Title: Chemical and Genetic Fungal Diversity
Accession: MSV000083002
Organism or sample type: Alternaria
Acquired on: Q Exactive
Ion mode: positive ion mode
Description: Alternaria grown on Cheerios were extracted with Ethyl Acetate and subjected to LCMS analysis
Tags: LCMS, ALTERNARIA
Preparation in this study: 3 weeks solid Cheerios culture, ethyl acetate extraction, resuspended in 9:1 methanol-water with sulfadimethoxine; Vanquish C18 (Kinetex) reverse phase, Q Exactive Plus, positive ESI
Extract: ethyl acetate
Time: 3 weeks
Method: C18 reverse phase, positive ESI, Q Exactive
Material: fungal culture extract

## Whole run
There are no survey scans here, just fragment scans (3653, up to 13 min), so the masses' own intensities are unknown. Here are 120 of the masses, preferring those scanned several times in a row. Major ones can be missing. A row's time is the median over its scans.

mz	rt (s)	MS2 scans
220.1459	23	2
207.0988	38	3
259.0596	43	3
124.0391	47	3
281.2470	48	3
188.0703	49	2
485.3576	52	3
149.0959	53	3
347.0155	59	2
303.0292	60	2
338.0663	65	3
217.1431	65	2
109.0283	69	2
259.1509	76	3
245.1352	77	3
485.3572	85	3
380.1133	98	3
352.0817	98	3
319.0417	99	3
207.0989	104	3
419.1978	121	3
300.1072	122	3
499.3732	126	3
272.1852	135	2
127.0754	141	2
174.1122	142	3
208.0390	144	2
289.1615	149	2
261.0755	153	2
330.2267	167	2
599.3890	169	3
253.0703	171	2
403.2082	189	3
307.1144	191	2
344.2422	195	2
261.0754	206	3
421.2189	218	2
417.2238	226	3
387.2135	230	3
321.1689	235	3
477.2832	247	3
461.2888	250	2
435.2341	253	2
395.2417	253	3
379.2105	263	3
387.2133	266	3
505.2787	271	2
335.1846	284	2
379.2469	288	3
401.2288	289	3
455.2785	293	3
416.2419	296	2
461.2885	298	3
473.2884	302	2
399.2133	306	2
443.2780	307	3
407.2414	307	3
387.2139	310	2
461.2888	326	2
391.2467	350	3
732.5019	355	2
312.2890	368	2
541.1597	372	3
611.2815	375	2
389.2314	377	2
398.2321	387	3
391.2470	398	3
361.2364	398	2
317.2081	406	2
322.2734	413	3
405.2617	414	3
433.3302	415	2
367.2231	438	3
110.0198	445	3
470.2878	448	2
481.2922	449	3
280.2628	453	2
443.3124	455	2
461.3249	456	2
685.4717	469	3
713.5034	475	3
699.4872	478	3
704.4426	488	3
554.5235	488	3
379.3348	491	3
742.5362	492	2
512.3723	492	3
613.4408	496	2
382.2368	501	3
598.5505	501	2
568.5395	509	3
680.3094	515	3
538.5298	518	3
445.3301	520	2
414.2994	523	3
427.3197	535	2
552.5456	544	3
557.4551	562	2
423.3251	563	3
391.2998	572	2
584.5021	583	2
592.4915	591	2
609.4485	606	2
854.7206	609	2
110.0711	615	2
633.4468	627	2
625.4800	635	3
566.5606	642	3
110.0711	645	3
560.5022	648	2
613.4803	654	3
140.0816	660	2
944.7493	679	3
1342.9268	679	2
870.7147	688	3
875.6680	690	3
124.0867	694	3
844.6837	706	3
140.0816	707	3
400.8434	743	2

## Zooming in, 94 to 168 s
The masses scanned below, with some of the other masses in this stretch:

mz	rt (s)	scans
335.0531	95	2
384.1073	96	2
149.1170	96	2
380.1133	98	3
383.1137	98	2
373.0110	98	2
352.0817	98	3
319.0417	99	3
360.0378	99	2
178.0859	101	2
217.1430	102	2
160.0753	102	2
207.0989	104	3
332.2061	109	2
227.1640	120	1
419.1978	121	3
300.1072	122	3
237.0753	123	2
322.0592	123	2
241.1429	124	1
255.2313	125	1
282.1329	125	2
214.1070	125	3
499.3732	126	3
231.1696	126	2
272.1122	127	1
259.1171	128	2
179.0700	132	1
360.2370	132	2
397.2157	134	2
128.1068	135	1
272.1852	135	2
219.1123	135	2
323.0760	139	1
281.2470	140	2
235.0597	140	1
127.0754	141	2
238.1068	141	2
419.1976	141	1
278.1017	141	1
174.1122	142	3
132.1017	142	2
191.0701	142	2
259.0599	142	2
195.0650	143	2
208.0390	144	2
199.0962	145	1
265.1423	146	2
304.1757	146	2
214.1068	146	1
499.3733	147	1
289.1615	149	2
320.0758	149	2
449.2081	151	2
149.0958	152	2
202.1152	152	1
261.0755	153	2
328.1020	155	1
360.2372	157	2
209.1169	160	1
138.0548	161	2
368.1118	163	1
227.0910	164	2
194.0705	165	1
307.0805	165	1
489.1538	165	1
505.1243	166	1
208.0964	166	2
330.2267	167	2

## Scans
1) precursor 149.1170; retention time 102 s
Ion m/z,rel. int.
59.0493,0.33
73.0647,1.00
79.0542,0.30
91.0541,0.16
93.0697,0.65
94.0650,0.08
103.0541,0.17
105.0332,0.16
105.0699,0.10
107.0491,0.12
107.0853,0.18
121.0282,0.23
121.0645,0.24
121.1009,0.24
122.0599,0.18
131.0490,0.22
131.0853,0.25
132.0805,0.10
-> Likely formula C7H16O3 ([M+H]+, ion C7H17O3+).

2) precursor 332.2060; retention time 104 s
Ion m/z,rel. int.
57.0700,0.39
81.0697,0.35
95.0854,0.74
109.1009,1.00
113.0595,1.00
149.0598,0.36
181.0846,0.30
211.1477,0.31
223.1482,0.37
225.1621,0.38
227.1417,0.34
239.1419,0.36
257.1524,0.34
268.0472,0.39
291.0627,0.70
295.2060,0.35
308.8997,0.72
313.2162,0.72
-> Tentative composition C16H30NO6+.

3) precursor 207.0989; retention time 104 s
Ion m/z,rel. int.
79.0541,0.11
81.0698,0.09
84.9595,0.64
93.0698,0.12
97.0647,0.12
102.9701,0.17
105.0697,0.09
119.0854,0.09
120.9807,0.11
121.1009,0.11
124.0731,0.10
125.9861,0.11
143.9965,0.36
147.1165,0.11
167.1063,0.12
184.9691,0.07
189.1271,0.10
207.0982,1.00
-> Tentative composition C10H16NaO3+. This scan alone may not settle the call.

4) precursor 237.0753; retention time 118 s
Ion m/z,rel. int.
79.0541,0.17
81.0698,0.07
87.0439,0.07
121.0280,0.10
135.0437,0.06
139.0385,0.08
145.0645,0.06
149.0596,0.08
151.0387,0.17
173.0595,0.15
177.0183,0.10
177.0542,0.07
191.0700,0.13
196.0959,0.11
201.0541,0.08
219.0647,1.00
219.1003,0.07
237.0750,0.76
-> Ion formula C12H13O5+; adduct and structure open. Estimated probability 1.00.
Fragment ions: 79.0541 C6H7+; 81.0698 C6H9+; 87.0439 C4H7O2+; 121.0280 C7H5O2+; 135.0437 C8H7O2+; 139.0385 C7H7O3+; 145.0645 C10H9O+; 149.0596 C9H9O2+; 151.0387 C8H7O3+; 173.0595 C11H9O2+; 177.0183 C9H5O4+; 177.0542 C10H9O3+; 191.0700 C11H11O3+; 201.0541 C12H9O3+; 219.0647 C12H11O4+; 237.0750 C12H13O5+ precursor

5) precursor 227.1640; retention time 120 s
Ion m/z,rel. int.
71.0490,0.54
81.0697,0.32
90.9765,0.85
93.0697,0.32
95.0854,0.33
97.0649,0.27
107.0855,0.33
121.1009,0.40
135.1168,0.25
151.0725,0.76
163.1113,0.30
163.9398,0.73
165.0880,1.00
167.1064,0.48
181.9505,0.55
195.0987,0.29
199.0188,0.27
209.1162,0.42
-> Tentative composition C13H23O3+.

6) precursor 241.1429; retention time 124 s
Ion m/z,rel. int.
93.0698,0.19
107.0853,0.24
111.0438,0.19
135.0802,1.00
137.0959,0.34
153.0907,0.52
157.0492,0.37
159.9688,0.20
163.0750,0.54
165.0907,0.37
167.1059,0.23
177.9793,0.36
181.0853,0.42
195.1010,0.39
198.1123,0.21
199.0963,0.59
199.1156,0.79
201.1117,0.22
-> Likely formula C13H20O4 ([M+H]+, ion C13H21O4+). Estimated probability 0.92.
Fragment ions: 93.0698 C7H9+; 107.0853 C8H11+; 111.0438 C6H7O2+; 135.0802 C9H11O+; 137.0959 C9H13O+; 153.0907 C9H13O2+; 157.0492 C7H9O4+; 163.0750 C10H11O2+; 165.0907 C10H13O2+; 167.1059 C10H15O2+; 181.0853 C10H13O3+; 195.1010 C11H15O3+; 199.0963 C10H15O4+; 201.1117 C10H17O4+

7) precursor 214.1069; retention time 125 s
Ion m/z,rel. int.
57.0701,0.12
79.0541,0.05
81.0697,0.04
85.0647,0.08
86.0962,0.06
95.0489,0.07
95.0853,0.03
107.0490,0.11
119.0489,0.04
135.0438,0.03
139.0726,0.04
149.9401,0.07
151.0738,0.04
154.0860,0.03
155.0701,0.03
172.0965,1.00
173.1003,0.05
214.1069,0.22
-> Ion formula C10H16NO4+; adduct and structure open. Estimated probability 1.00.
Fragment ions: 57.0701 C4H9+; 79.0541 C6H7+; 81.0697 C6H9+; 85.0647 C5H9O+; 86.0962 C5H12N+; 95.0489 C6H7O+; 107.0490 C7H7O+; 119.0489 C8H7O+; 172.0965 C8H14NO3+; 214.1069 C10H16NO4+ precursor

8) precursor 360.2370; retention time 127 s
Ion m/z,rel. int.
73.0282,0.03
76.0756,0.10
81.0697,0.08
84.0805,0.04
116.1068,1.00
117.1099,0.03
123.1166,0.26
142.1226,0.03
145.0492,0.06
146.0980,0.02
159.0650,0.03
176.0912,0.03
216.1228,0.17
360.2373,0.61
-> Ion formula C18H34NO6+; adduct and structure open. Estimated probability 0.97.
Fragment ions: 76.0756 C3H10NO+; 81.0697 C6H9+; 84.0805 C5H10N+; 116.1068 C6H14NO+; 123.1166 C9H15+; 145.0492 C6H9O4+; 216.1228 C10H18NO4+; 360.2373 C18H34NO6+ precursor

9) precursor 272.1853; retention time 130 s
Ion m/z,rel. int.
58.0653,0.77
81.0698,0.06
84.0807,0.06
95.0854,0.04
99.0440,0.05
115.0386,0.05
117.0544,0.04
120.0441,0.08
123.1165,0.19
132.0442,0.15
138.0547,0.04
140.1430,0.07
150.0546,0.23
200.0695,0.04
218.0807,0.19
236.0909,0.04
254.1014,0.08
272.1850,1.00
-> Likely formula C14H25NO4 ([M+H]+, ion C14H26NO4+). Estimated probability 0.95.
Fragment ions: 58.0653 C3H8N+; 81.0698 C6H9+; 84.0807 C5H10N+; 95.0854 C7H11+; 99.0440 C5H7O2+; 115.0386 C5H7O3+; 117.0544 C5H9O3+; 120.0441 C7H6NO+; 123.1165 C9H15+; 132.0442 C8H6NO+; 138.0547 C7H8NO2+; 140.1430 C9H18N+; 272.1850 C14H26NO4+ precursor
Candidates for C14H25NO4 [M+H]+, with the chance of each: CC1(C)CC(OC(=O)CCCC(=O)O)CC(C)(C)N1 19%; COC(=O)CCC(=O)OC1CC(C)(C)NC(C)(C)C1 19%; CC(CC(=O)OC1CC(C)(C)NC(C)(C)C1)C(=O)O 4%; something else 58%

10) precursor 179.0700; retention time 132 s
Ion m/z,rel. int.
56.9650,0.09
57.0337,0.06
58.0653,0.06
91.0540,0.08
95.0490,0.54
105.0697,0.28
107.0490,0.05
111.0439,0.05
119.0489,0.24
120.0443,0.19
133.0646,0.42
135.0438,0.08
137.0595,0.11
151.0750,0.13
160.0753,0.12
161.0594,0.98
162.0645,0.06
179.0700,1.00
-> Likely formula C10H10O3 ([M+H]+, ion C10H11O3+). Estimated probability 0.87.
Fragment ions: 57.0337 C3H5O+; 91.0540 C7H7+; 95.0490 C6H7O+; 105.0697 C8H9+; 107.0490 C7H7O+; 111.0439 C6H7O2+; 119.0489 C8H7O+; 133.0646 C9H9O+; 135.0438 C8H7O2+; 137.0595 C8H9O2+; 151.0750 C9H11O2+; 161.0594 C10H9O2+; 179.0700 C10H11O3+ precursor

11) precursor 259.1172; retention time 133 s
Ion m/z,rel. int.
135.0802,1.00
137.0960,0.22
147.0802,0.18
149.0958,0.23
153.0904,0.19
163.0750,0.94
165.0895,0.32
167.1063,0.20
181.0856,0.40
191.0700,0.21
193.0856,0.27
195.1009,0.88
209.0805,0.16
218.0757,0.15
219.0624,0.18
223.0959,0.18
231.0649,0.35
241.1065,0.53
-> Likely formula C12H18O6 ([M+H]+, ion C12H19O6+). Estimated probability 0.94.
Fragment ions: 135.0802 C9H11O+; 137.0960 C9H13O+; 147.0802 C10H11O+; 149.0958 C10H13O+; 153.0904 C9H13O2+; 163.0750 C10H11O2+; 167.1063 C10H15O2+; 181.0856 C10H13O3+; 191.0700 C11H11O3+; 193.0856 C11H13O3+; 195.1009 C11H15O3+; 209.0805 C11H13O4+; 223.0959 C12H15O4+; 241.1065 C12H17O5+

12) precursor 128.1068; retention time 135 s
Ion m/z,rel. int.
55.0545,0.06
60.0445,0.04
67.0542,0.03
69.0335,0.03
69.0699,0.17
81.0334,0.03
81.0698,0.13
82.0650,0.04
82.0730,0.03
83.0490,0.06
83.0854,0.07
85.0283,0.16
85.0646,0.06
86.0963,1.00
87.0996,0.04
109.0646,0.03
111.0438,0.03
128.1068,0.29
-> Ion formula C7H14NO+; adduct and structure open. Estimated probability 1.00.
Fragment ions: 55.0545 C4H7+; 60.0445 C2H6NO+; 69.0699 C5H9+; 81.0698 C6H9+; 83.0490 C5H7O+; 83.0854 C6H11+; 85.0646 C5H9O+; 86.0963 C5H12N+; 128.1068 C7H14NO+ precursor
Candidates, with the chance of each: 3-Amino-5-methylhexanoic acid, CC(C)CC(N)CC(=O)O as [M+H-H2O]+ 24%; 4-butylazetidin-2-one, CCCCC1CC(=O)N1 as [M+H]+ 5%; 3-Amino-4-methylhexanoic acid, CCC(C)C(N)CC(=O)O as [M+H-H2O]+ 4%; 4-(2-methylpropyl)azetidin-2-one, CC(C)CC1CC(=O)N1 as [M+H]+ 3%; something else 64%

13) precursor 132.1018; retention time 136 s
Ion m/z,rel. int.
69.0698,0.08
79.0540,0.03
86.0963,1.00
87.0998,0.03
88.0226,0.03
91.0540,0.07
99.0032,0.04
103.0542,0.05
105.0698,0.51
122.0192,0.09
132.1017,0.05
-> Likely formula C6H13NO2 ([M+H]+, ion C6H14NO2+). Estimated probability 1.00. Class: Carboxylic acids and derivatives.
Fragment ions: 69.0698 C5H9+; 86.0963 C5H12N+; 132.1017 C6H14NO2+ precursor
Candidates for C6H13NO2 [M+H]+, with the chance of each: Leucine, CC(C)CC(N)C(=O)O 15%; Isoleucine, CCC(C)C(N)C(=O)O 4%; Norleucine, CCCCC(N)C(=O)O 4%; something else 77%

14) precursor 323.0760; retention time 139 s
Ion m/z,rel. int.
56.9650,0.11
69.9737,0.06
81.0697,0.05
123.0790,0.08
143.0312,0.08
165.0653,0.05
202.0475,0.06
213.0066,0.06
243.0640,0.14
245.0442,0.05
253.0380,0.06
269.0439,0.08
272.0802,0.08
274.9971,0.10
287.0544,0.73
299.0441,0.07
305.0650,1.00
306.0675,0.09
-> Likely formula C15H14O8 ([M+H]+, ion C15H15O8+). Estimated probability 0.95.
Fragment ions: 81.0697 C6H9+; 243.0640 C14H11O4+; 245.0442 C13H9O5+; 269.0439 C15H9O5+; 287.0544 C15H11O6+; 305.0650 C15H13O7+
Candidates for C15H14O8 [M+H]+, with the chance of each: COc1cc(O)c(C(=O)O)c(C2=CC(=O)OC2(C)CC(=O)O)c1 19%; Altenuic acid IV, COc1cc(O)c(C(=O)O)c(C(=CC(=O)O)C(C)=CC(=O)O)c1 6%; something else 75%

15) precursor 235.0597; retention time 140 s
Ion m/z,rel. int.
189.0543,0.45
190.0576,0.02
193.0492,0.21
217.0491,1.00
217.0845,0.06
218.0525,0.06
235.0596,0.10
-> Likely formula C12H10O5 ([M+H]+, ion C12H11O5+). Estimated probability 0.94.
Fragment ions: 189.0543 C11H9O3+; 193.0492 C10H9O4+; 217.0491 C12H9O4+; 235.0596 C12H11O5+ precursor
Candidates for C12H10O5 [M+H]+, with the chance of each: Cc1cc(=O)c2c(CC(=O)O)cc(O)cc2o1 12%; Anhydrobrazilic Acid, COc1ccc2c(=O)c(CC(=O)O)coc2c1 8%; 6-acetyl-5,7-dihydroxy-2-methylchromen-4-one, CC(=O)c1c(O)cc2oc(C)cc(=O)c2c1O 4%; something else 76%

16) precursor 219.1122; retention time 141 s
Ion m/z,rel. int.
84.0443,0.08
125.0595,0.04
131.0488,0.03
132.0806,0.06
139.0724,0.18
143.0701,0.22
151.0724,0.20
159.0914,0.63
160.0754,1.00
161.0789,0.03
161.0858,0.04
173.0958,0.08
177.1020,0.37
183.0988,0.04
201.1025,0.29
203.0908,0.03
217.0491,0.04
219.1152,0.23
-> Likely formula C12H14N2O2 ([M+H]+, ion C12H15N2O2+). Estimated probability 0.83. Class: Indoles and derivatives.
Fragment ions: 84.0443 C4H6NO+; 125.0595 C7H9O2+; 132.0806 C9H10N+; 159.0914 C10H11N2+; 160.0754 C10H10NO+; 177.1020 C10H13N2O+; 201.1025 C12H13N2O+

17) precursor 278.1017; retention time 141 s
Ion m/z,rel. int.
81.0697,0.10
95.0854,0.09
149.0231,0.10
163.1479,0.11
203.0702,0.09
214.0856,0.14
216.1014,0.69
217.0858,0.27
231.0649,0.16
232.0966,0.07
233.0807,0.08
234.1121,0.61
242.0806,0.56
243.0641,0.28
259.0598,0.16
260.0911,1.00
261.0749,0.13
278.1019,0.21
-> Ion formula C14H16NO5+; adduct and structure open. Estimated probability 0.99.
Fragment ions: 81.0697 C6H9+; 95.0854 C7H11+; 149.0231 C8H5O3+; 203.0702 C12H11O3+; 214.0856 C13H12NO2+; 216.1014 C13H14NO2+; 217.0858 C13H13O3+; 231.0649 C13H11O4+; 232.0966 C13H14NO3+; 233.0807 C13H13O4+; 234.1121 C13H16NO3+; 242.0806 C14H12NO3+; 243.0641 C14H11O4+; 260.0911 C14H14NO4+; 261.0749 C14H13O5+; 278.1019 C14H16NO5+ precursor

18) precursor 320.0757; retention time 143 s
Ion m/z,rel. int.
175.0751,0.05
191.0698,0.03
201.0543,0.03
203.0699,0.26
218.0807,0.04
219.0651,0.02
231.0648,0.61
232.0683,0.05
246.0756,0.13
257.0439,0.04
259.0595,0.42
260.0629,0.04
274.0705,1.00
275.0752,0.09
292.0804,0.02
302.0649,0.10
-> Likely formula C15H13NO7 ([M+H]+, ion C15H14NO7+). Estimated probability 0.96.
Fragment ions: 175.0751 C11H11O2+; 203.0699 C12H11O3+; 231.0648 C13H11O4+; 246.0756 C13H12NO4+; 259.0595 C14H11O5+; 274.0705 C14H12NO5+; 302.0649 C15H12NO6+

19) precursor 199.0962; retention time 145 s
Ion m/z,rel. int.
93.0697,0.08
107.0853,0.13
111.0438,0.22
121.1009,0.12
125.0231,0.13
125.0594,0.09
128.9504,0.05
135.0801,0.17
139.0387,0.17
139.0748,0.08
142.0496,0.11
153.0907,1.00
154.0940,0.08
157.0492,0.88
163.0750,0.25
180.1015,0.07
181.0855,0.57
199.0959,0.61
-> Level 3: related to the [M+H]+ ion of Frequentin, CCCC=CC=CC1CC(O)C(O)C(=O)C1C=O, with -C4H6 (-54.0470 Da). Formula C10H14O4, [M+H]+. The scaffold is a hypothesis.
Fragment ions: 93.0697 C7H9+; 107.0853 C8H11+; 111.0438 C6H7O2+; 125.0594 C7H9O2+; 135.0801 C9H11O+; 139.0387 C7H7O3+; 139.0748 C8H11O2+; 153.0907 C9H13O2+; 157.0492 C7H9O4+; 163.0750 C10H11O2+; 181.0855 C10H13O3+; 199.0959 C10H15O4+ precursor

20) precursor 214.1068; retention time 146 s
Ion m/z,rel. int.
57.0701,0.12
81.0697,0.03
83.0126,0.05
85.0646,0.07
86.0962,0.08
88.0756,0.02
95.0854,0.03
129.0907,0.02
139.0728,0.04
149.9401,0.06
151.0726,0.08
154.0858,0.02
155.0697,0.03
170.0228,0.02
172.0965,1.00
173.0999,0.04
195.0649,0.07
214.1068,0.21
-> Ion formula C10H16NO4+; adduct and structure open. Estimated probability 1.00.
Fragment ions: 57.0701 C4H9+; 83.0126 C4H3O2+; 85.0646 C5H9O+; 86.0962 C5H12N+; 172.0965 C8H14NO3+; 214.1068 C10H16NO4+ precursor

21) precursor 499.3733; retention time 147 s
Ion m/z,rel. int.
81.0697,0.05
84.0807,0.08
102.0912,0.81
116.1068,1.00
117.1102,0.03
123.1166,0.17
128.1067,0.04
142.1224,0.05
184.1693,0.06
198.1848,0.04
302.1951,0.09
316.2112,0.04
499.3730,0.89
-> Likely formula C27H50N2O6 ([M+H]+, ion C27H51N2O6+). Estimated probability 0.97.
Fragment ions: 81.0697 C6H9+; 84.0807 C5H10N+; 102.0912 C5H12NO+; 116.1068 C6H14NO+; 123.1166 C9H15+; 142.1224 C8H16NO+; 184.1693 C11H22NO+; 198.1848 C12H24NO+; 302.1951 C15H28NO5+; 316.2112 C16H30NO5+; 499.3730 C27H51N2O6+ precursor

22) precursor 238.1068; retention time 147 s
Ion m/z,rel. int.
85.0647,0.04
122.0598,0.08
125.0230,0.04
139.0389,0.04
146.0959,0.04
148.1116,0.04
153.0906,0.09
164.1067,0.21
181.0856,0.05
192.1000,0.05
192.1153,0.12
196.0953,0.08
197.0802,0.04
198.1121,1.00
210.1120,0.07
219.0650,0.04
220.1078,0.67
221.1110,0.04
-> Ion formula C12H16NO4+; adduct and structure open. Estimated probability 0.99.
Fragment ions: 122.0598 C7H8NO+; 139.0389 C7H7O3+; 146.0959 C10H12N+; 153.0906 C9H13O2+; 164.1067 C10H14NO+; 181.0856 C10H13O3+; 197.0802 C10H13O4+; 210.1120 C11H16NO3+

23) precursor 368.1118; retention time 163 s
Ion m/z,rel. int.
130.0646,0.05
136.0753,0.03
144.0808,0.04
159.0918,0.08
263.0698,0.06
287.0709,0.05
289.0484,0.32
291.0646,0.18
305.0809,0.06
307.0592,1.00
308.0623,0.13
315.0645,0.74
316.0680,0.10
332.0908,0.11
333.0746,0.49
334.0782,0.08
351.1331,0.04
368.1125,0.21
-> Likely formula C20H17NO6 ([M+H]+, ion C20H18NO6+). Estimated probability 0.96. Class: Naphthacenes.
Fragment ions: 130.0646 C9H8N+; 144.0808 C10H10N+; 263.0698 C17H11O3+; 291.0646 C18H11O4+; 305.0809 C19H13O4+; 307.0592 C18H11O5+; 315.0645 C20H11O4+; 332.0908 C20H14NO4+; 333.0746 C20H13O5+; 368.1125 C20H18NO6+ precursor
Candidates for C20H17NO6 [M+H]+, with the chance of each: CC(O)C1(N)CC(=O)c2c(O)c3c(c(O)c2C1)C(=O)c1ccccc1C3=O (in silico) 9%; CC(=O)C1Cc2c(O)c3c(c(O)c2C(N)(O)C1)C(=O)c1ccccc1C3=O 5%; NCC(=O)C1Cc2c(O)c3c(c(O)c2C(O)C1)C(=O)c1ccccc1C3=O 5%; something else 81%

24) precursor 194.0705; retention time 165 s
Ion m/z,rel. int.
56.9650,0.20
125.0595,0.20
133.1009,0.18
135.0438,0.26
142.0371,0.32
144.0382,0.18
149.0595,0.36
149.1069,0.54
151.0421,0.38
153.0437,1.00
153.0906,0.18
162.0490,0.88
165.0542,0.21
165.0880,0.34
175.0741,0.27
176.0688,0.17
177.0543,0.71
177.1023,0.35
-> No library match. No formula scored well.

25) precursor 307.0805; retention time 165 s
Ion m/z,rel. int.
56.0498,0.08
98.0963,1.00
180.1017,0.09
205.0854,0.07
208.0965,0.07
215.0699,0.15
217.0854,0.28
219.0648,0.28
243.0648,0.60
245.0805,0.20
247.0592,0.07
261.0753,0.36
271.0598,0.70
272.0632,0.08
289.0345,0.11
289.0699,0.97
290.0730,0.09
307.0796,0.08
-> Likely formula C15H14O7 ([M+H]+, ion C15H15O7+). Estimated probability 0.81.
Fragment ions: 205.0854 C12H13O3+; 215.0699 C13H11O3+; 217.0854 C13H13O3+; 219.0648 C12H11O4+; 243.0648 C14H11O4+; 245.0805 C14H13O4+; 247.0592 C13H11O5+; 261.0753 C14H13O5+; 271.0598 C15H11O5+; 289.0699 C15H13O6+; 307.0796 C15H15O7+ precursor

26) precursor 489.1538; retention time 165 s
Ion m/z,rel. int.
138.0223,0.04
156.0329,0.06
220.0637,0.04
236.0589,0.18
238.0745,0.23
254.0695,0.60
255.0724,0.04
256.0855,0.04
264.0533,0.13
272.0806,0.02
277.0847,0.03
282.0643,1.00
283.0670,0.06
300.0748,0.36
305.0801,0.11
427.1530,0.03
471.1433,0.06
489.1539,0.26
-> Formula C19H18F2N10O4 ([M+H]+), rings plus double bonds: 15. No structure assigned.
Fragment ions: 236.0589 C6H8F2N5O3+; 238.0745 C6H10F2N5O3+; 264.0533 C7H8F2N5O4+; 305.0801 C9H11F2N6O4+; 471.1433 C19H17F2N10O3+; 489.1539 C19H19F2N10O4+ precursor

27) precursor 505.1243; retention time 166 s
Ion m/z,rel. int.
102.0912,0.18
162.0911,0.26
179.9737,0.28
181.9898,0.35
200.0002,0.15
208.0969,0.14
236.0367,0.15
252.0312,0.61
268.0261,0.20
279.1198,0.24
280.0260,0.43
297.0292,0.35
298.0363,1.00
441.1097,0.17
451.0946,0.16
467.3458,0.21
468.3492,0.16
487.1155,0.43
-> Likely iron adduct ion: FeC16H35NO11S+. Estimated probability 0.71.

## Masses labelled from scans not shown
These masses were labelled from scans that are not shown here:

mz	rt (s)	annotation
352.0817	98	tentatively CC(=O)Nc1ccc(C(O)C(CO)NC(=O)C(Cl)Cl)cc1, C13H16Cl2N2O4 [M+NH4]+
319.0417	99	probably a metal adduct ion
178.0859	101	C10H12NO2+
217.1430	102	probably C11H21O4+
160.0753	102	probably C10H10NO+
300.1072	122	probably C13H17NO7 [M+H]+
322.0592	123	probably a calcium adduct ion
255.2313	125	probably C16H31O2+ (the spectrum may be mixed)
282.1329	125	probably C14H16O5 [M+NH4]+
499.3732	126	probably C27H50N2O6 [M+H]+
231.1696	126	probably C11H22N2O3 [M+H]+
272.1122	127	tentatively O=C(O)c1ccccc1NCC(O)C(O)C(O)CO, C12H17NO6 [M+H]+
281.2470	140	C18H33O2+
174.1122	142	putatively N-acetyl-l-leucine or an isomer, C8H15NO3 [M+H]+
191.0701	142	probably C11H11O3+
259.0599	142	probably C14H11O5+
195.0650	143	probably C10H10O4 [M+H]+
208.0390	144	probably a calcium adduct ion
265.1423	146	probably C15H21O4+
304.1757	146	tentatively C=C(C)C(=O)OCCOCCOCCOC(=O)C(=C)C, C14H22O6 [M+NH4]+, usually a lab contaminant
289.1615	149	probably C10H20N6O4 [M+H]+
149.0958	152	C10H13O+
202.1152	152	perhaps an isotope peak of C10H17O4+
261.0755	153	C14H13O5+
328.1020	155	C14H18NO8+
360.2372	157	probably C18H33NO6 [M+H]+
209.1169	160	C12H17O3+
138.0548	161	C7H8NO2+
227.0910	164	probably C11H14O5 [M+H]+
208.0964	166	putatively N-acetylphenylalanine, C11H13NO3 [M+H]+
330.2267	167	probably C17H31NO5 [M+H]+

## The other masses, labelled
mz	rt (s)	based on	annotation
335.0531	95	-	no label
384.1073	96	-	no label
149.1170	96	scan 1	probably C7H16O3 [M+H]+
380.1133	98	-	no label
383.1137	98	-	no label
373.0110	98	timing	probably [M+K]+ of the molecule that gives 352.0817 (tentatively CC(=O)Nc1ccc(C(O)C(CO)NC(=O)C(Cl)Cl)cc1)
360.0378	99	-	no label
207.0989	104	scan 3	tentatively C10H16NaO3+
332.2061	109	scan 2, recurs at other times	tentatively C16H30NO6+ (perhaps background, or a peak's tail)
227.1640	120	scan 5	tentatively C13H23O3+
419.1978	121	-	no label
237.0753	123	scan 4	C12H13O5+
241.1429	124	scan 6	probably C13H20O4 [M+H]+
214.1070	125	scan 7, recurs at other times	C10H16NO4+ (perhaps background, or a peak's tail)
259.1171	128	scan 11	probably C12H18O6 [M+H]+
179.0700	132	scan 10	probably C10H10O3 [M+H]+
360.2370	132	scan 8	C18H34NO6+
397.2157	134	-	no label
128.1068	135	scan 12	C7H14NO+
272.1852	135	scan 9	probably C14H25NO4 [M+H]+
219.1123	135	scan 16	probably C12H14N2O2 [M+H]+
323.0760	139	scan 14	probably C15H14O8 [M+H]+
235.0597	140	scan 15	probably C12H10O5 [M+H]+
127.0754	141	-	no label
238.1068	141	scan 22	C12H16NO4+
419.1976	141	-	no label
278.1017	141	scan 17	C14H16NO5+
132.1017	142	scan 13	probably C6H13NO2 [M+H]+
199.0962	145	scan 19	probably C10H14O4 [M+H]+
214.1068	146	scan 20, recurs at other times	C10H16NO4+ (perhaps background, or a peak's tail)
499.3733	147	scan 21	probably C27H50N2O6 [M+H]+
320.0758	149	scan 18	probably C15H13NO7 [M+H]+
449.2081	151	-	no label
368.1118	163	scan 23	probably C20H17NO6 [M+H]+
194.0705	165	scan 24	no label
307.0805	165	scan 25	probably C15H14O7 [M+H]+
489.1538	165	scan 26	probably C19H18F2N10O4 [M+H]+
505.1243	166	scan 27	probably an iron adduct ion

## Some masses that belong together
- At 98 s, 2 masses probably come from one molecule, tentatively CC(=O)Nc1ccc(C(O)C(CO)NC(=O)C(Cl)Cl)cc1 (C13H16Cl2N2O4): 352.0817 [M+NH4]+ and 373.0110 [M+K]+.